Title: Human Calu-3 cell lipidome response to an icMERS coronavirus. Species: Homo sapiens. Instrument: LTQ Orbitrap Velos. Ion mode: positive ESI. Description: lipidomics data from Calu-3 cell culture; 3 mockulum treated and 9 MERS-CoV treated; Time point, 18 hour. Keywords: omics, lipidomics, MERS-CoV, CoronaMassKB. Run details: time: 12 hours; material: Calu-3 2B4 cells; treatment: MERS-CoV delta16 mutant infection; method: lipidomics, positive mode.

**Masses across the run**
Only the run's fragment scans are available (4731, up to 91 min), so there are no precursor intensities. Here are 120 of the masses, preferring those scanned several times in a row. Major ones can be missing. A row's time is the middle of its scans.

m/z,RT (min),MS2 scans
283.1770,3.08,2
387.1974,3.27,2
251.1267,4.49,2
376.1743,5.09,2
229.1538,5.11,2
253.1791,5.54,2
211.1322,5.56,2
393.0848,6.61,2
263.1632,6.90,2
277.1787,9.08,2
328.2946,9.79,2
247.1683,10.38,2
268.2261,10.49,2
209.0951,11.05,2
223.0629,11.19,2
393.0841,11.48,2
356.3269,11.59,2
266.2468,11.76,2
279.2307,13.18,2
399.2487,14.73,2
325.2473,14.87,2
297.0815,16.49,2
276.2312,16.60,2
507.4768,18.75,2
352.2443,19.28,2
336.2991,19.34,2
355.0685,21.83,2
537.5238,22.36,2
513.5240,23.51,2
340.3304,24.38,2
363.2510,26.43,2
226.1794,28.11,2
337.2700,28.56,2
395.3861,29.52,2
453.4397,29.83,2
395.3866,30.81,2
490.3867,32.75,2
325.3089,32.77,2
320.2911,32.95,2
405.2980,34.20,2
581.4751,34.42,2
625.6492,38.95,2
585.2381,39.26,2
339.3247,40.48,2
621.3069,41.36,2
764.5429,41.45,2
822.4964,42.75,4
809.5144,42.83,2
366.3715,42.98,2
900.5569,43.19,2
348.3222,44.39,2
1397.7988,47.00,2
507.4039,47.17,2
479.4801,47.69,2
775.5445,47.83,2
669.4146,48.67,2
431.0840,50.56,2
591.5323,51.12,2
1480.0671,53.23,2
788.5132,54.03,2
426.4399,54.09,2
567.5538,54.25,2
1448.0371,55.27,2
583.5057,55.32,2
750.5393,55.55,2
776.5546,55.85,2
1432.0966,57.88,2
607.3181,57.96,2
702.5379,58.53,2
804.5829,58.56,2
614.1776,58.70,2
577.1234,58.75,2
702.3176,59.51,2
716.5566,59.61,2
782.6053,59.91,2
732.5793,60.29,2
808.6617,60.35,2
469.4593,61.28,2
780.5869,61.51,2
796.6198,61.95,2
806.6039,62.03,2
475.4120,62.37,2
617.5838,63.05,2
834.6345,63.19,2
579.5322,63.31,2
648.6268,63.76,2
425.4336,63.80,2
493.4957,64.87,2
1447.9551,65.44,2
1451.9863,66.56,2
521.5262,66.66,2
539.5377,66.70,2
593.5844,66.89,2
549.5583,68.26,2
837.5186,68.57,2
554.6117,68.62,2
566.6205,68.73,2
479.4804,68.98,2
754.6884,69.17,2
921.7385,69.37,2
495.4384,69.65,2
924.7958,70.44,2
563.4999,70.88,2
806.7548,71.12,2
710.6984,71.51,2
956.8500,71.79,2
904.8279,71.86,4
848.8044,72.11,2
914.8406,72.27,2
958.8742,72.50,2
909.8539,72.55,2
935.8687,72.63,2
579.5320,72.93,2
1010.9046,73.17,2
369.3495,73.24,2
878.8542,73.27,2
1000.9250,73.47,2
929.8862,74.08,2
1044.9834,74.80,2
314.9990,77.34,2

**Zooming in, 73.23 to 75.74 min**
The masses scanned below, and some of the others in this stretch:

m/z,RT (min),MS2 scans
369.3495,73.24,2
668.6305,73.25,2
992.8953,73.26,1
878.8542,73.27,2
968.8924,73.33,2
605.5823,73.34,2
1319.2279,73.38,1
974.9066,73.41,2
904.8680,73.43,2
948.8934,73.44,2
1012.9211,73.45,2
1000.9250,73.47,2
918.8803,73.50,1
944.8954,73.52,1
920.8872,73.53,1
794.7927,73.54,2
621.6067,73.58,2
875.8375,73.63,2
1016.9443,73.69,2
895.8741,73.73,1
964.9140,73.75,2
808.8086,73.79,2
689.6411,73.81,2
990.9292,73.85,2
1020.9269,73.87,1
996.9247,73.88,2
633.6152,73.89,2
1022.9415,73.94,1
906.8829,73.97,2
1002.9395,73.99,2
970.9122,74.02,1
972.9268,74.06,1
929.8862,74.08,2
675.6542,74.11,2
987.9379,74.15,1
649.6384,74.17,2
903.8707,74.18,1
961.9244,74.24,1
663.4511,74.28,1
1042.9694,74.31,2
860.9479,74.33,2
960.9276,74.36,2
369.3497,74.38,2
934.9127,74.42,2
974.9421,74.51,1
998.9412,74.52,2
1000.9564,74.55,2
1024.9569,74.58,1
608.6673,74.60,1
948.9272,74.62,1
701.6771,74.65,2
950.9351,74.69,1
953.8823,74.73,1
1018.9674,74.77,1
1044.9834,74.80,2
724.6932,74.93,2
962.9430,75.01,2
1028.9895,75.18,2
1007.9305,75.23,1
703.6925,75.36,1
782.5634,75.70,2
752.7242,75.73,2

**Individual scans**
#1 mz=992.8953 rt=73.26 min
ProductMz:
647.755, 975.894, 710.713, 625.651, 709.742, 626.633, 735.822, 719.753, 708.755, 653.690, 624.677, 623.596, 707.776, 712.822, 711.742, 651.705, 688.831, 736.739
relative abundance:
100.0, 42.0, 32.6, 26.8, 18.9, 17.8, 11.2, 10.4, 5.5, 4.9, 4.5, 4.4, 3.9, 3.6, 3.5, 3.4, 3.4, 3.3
Tentative composition C65H118NO5+. A better scan would help confirm this. (p = 0.72)

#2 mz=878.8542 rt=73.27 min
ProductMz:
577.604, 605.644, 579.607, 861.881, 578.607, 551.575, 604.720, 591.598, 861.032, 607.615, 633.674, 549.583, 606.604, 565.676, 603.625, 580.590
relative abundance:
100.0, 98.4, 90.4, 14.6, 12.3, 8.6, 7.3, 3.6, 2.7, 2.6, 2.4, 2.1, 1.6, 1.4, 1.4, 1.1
Tentative composition C56H112NO5+. A better scan would help confirm this.

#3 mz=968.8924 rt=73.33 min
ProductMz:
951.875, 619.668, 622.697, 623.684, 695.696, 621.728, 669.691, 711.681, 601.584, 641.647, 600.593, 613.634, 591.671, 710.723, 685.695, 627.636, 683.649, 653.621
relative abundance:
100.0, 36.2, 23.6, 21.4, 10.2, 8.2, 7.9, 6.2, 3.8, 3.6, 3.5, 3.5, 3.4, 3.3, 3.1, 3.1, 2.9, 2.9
Tentative composition C63H118NO5+. A better scan would help confirm this. (p = 0.70)

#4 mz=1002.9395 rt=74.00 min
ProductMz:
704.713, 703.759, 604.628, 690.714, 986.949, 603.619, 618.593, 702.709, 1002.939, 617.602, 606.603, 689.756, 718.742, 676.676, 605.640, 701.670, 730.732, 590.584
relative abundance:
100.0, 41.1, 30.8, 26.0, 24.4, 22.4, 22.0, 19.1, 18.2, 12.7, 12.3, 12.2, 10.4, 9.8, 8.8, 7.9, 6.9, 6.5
Peaks explained: 718.742 C48H96NO2+, 702.709 C47H92NO2+, 690.714 C46H92NO2+, 689.756 C48H97O+, 590.584 C39H76NO2+. Tentative composition C64H124NO6+.

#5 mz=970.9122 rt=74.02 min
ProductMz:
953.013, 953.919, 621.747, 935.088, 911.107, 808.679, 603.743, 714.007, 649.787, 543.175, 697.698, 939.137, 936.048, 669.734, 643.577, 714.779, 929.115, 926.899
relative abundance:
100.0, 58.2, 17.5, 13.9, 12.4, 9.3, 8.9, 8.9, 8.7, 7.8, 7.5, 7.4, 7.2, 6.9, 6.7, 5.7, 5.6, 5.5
Tentative composition C63H120NO5+.

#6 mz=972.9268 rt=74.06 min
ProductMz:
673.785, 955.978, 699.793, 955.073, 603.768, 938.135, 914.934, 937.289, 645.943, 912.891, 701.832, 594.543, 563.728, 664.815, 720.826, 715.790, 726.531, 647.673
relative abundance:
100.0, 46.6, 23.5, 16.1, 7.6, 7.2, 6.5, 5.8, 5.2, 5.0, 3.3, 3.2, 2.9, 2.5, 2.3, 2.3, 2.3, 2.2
Tentative composition C63H122NO5+. A better scan would help confirm this.

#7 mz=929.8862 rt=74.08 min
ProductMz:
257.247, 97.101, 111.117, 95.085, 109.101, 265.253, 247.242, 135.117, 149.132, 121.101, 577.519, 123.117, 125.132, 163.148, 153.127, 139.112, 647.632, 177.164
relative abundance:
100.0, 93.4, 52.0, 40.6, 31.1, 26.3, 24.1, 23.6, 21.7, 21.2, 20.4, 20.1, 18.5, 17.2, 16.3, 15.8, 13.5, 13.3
Fragments: 257.247 C16H33O2+, 111.117 C8H15+, 97.101 C7H13+, 95.085 C7H11+. Likely formula C61H116O5 ([M+H]+, ion C61H117O5+). (p = 0.81)

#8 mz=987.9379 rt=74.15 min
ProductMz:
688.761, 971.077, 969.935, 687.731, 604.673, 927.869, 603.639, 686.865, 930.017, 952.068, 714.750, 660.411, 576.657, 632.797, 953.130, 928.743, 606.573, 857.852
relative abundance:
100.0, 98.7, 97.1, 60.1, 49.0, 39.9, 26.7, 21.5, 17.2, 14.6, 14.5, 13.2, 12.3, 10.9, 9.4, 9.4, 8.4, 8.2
Tentative composition C63H123N2O5+. This ion alone may not settle the call.

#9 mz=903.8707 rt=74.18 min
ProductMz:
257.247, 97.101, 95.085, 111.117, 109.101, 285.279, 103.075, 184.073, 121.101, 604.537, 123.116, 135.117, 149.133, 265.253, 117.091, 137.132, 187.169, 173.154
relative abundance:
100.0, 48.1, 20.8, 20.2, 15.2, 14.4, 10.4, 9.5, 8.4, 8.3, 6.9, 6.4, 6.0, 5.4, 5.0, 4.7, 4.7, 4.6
Assigned product ions: 285.279 C18H37O2+, 257.247 C16H33O2+, 111.117 C8H15+, 109.101 C8H13+, 97.101 C7H13+, 95.085 C7H11+. Tentative composition C59H115O5+.

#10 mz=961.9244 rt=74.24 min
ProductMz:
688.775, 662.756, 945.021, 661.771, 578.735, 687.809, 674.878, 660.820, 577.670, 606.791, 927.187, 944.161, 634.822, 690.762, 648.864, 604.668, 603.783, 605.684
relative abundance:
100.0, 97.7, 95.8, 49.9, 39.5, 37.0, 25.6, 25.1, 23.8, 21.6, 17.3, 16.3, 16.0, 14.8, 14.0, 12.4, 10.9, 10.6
Tentative composition C61H121N2O5+. This ion alone may not settle the call.

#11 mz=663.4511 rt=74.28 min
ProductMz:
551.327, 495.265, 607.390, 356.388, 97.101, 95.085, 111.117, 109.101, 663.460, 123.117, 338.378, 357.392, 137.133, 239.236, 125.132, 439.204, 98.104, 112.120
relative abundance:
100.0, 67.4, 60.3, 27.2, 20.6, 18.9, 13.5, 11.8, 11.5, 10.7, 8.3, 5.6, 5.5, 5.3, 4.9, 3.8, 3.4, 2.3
Fragment formulas: 607.390 C38H56O4P+, 551.327 C34H48O4P+, 495.265 C30H40O4P+, 97.101 C7H13+. Tentatively Tris(2,4-di-tert-butylphenyl)phosphate, CC(C)(C)c1ccc(OP(=O)(Oc2ccc(C(C)(C)C)cc2C(C)(C)C)Oc2ccc(C(C)(C)C)cc2C(C)(C)C)c(C(C)(C)C)c1 (C42H63O4P, [M+H]+). (p = 0.64).
Chance of each structure for C42H63O4P [M+H]+:
  0.64 Tris(2,4-di-tert-butylphenyl)phosphate, CC(C)(C)c1ccc(OP(=O)(Oc2ccc(C(C)(C)C)cc2C(C)(C)C)Oc2ccc(C(C)(C)C)cc2C(C)(C)C)c(C(C)(C)C)c1
  0.36 none of these

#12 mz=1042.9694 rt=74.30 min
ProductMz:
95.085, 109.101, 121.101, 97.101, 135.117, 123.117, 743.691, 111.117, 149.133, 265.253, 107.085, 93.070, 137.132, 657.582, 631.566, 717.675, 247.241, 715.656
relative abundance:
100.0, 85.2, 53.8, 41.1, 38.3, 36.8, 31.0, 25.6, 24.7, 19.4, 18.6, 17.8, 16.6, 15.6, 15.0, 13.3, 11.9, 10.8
Fragment formulas: 135.117 C10H15+, 123.117 C9H15+, 121.101 C9H13+, 109.101 C8H13+, 97.101 C7H13+, 95.085 C7H11+. Tentative composition C67H128NO6+.

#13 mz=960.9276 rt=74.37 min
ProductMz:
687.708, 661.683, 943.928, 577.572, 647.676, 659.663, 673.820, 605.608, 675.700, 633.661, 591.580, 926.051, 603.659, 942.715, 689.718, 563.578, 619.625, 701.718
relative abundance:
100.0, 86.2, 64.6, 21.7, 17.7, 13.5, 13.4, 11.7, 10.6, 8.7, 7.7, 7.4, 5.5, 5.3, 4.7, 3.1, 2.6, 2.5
Fragments: 689.718 C47H93O2+, 675.700 C46H91O2+, 661.683 C45H89O2+. Tentative composition C62H122NO5+. (p = 0.58).
Chance of each structure for C62H121NO5 [M+H]+:
  0.05 CCCCCCCCCCCCCCCCCCCCC=CC(O)C(CO)NC(=O)CCCCCCCCCCCCCCCCCCOC(=O)CCCCCCCCCCCCCCCCC
  0.05 CCCCCCCCCCCCCCCCCCCCCCCCC=CC(O)C(CO)NC(=O)CCCCCCCCCCCCCCOC(=O)CCCCCCCCCCCCCCCCC
  0.04 CCCCCCCCCCCCCCCCCCCCCCCCCC=CC(O)C(CO)NC(=O)CCCCCCCCCCCCCOC(=O)CCCCCCCCCCCCCCCCC
  0.04 CCCCCCCCCCCCCCCCCCCCCCC=CC(O)C(CO)NC(=O)CCCCCCCCCCCCCCCCOC(=O)CCCCCCCCCCCCCCCCC
  0.04 CCCCCCCCCCCCCCCCCCCCCCCC=CC(O)C(CO)NC(=O)CCCCCCCCCCCCCCCOC(=O)CCCCCCCCCCCCCCCCC
  0.78 none of these

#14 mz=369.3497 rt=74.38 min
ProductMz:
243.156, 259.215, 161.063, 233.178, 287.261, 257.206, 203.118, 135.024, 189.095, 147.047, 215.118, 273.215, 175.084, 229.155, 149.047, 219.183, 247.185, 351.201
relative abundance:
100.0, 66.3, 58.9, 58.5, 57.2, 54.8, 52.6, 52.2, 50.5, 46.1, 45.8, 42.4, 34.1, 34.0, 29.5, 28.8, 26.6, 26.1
The ion is C27H45+. A better scan would help confirm this. Some main peaks are unassigned, so the spectrum may be mixed.

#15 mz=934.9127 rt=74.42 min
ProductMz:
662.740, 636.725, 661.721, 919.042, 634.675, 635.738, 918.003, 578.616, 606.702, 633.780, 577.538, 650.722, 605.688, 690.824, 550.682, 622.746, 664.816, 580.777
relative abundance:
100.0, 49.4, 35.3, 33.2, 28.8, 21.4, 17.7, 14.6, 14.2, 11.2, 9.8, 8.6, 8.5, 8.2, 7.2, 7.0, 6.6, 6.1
Tentative composition C60H120NO5+. A better scan would help confirm this.

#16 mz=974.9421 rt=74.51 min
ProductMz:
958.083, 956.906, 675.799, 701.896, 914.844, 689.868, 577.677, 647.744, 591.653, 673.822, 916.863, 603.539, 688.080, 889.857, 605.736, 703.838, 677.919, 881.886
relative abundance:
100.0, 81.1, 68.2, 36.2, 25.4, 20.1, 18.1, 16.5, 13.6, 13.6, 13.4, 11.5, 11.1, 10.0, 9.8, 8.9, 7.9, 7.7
Tentative composition C63H124NO5+. A better scan would help confirm this.

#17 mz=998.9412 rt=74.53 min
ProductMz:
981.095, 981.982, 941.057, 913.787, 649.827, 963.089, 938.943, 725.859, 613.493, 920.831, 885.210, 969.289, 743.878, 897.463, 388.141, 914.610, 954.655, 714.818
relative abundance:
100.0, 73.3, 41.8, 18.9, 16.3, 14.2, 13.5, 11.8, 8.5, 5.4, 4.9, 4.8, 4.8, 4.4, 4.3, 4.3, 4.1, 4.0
Tentative composition C65H124NO5+. A better scan would help confirm this.

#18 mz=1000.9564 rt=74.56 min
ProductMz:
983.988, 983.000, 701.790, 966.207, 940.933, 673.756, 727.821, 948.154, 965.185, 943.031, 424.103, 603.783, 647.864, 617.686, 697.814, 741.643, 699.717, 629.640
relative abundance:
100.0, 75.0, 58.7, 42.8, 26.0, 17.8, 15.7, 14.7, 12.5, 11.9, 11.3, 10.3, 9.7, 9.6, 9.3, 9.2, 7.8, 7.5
Tentative composition C65H126NO5+. A better scan would help confirm this.

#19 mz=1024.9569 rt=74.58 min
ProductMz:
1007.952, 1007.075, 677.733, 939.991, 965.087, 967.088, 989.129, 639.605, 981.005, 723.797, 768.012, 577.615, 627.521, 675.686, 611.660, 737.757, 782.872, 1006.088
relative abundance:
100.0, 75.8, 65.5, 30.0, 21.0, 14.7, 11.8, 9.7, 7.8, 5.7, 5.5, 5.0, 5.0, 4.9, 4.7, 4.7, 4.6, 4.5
Tentative composition C67H126NO5+. A better scan would help confirm this.

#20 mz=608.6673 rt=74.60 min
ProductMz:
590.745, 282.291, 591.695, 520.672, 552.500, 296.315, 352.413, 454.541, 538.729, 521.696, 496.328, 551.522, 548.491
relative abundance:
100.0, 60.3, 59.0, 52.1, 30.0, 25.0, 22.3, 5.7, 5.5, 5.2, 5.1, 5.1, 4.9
Reads as inorganic or metal-containing ion. (p = 0.65)

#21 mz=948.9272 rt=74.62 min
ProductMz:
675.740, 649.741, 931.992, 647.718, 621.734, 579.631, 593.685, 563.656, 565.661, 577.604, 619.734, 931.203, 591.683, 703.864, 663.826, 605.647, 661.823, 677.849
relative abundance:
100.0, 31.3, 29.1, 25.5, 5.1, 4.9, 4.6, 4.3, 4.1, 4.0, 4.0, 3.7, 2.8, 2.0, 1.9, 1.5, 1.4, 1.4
Tentative composition C61H122NO5+.

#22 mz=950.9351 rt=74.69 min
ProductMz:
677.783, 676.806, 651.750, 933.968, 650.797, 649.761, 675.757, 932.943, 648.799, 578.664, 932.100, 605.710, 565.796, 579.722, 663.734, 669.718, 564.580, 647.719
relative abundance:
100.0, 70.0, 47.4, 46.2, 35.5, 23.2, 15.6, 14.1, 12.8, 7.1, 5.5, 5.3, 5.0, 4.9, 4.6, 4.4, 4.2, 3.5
Tentative composition C61H122NO5+. What was isolated is the M+2 isotope of that ion.

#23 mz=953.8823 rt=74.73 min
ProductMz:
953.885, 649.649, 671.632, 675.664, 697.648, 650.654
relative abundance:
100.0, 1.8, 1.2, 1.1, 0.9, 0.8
Fragments: 697.648 C45H86NaO3+, 649.649 C43H85O3+. Tentative composition C61H118NaO5+. (p = 0.50)

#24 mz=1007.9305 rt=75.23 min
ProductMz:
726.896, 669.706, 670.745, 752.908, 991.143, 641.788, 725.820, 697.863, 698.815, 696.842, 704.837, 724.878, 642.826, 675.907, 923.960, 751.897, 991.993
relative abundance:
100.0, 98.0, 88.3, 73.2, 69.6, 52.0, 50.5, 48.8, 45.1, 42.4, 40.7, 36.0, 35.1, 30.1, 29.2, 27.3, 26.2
Tentative composition C65H124NaO5+. This ion alone may not settle the call.

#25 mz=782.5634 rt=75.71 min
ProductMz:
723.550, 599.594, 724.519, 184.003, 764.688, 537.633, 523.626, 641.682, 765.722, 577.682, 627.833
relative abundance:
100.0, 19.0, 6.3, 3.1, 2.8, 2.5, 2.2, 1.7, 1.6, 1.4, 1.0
Tentative composition C42H82NNaO8P+.

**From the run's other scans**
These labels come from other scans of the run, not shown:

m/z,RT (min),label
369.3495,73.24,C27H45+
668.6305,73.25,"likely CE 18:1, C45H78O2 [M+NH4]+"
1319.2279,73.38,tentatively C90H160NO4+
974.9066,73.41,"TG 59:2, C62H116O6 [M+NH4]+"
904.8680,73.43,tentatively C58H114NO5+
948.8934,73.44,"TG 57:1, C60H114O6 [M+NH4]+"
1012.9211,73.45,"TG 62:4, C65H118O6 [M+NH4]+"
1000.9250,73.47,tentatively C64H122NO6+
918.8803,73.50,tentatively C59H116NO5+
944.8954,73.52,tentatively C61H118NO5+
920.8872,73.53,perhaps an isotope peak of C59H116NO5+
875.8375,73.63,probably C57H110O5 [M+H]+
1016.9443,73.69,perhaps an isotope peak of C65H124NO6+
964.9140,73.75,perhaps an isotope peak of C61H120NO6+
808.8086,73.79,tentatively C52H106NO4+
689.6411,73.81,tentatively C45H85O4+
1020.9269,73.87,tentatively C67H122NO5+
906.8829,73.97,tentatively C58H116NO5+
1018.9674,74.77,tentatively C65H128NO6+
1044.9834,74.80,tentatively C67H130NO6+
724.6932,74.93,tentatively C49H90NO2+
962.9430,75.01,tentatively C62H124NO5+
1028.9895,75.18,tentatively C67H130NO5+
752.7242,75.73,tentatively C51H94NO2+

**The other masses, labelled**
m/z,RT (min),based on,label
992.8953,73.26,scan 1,tentatively C65H118NO5+
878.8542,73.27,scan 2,tentatively C56H112NO5+
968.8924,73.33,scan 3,tentatively C63H118NO5+
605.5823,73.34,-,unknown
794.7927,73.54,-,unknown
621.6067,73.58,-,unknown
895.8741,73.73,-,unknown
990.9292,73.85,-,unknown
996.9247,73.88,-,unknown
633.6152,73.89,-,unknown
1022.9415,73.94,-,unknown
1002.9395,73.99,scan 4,tentatively C64H124NO6+
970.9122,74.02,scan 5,tentatively C63H120NO5+
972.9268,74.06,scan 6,tentatively C63H122NO5+
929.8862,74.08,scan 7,probably C61H116O5 [M+H]+
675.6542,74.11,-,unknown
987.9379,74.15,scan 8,tentatively C63H123N2O5+
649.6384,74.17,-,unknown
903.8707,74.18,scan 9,tentatively C59H115O5+
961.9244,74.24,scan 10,tentatively C61H121N2O5+
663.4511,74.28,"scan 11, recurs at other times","tentatively Tris(2,4-di-tert-butylphenyl)phosphate, C42H63O4P [M+H]+, usually a lab contaminant (perhaps background, or a peak's tail)"
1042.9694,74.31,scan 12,tentatively C67H128NO6+
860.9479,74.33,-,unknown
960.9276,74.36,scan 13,tentatively C62H122NO5+
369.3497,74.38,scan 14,probably C27H45+ (the spectrum may be mixed)
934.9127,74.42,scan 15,tentatively C60H120NO5+
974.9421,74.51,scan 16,tentatively C63H124NO5+
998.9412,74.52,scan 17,tentatively C65H124NO5+
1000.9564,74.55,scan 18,tentatively C65H126NO5+
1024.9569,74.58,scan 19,tentatively C67H126NO5+
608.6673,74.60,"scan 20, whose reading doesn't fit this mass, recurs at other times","unknown (perhaps background, or a peak's tail)"
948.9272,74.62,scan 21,tentatively C61H122NO5+
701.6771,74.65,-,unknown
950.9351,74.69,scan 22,perhaps an isotope peak of C61H122NO5+
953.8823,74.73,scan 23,tentatively C61H118NaO5+
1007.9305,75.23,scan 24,tentatively C65H124NaO5+
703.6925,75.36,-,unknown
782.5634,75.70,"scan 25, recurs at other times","tentatively C42H82NNaO8P+ (perhaps background, or a peak's tail)"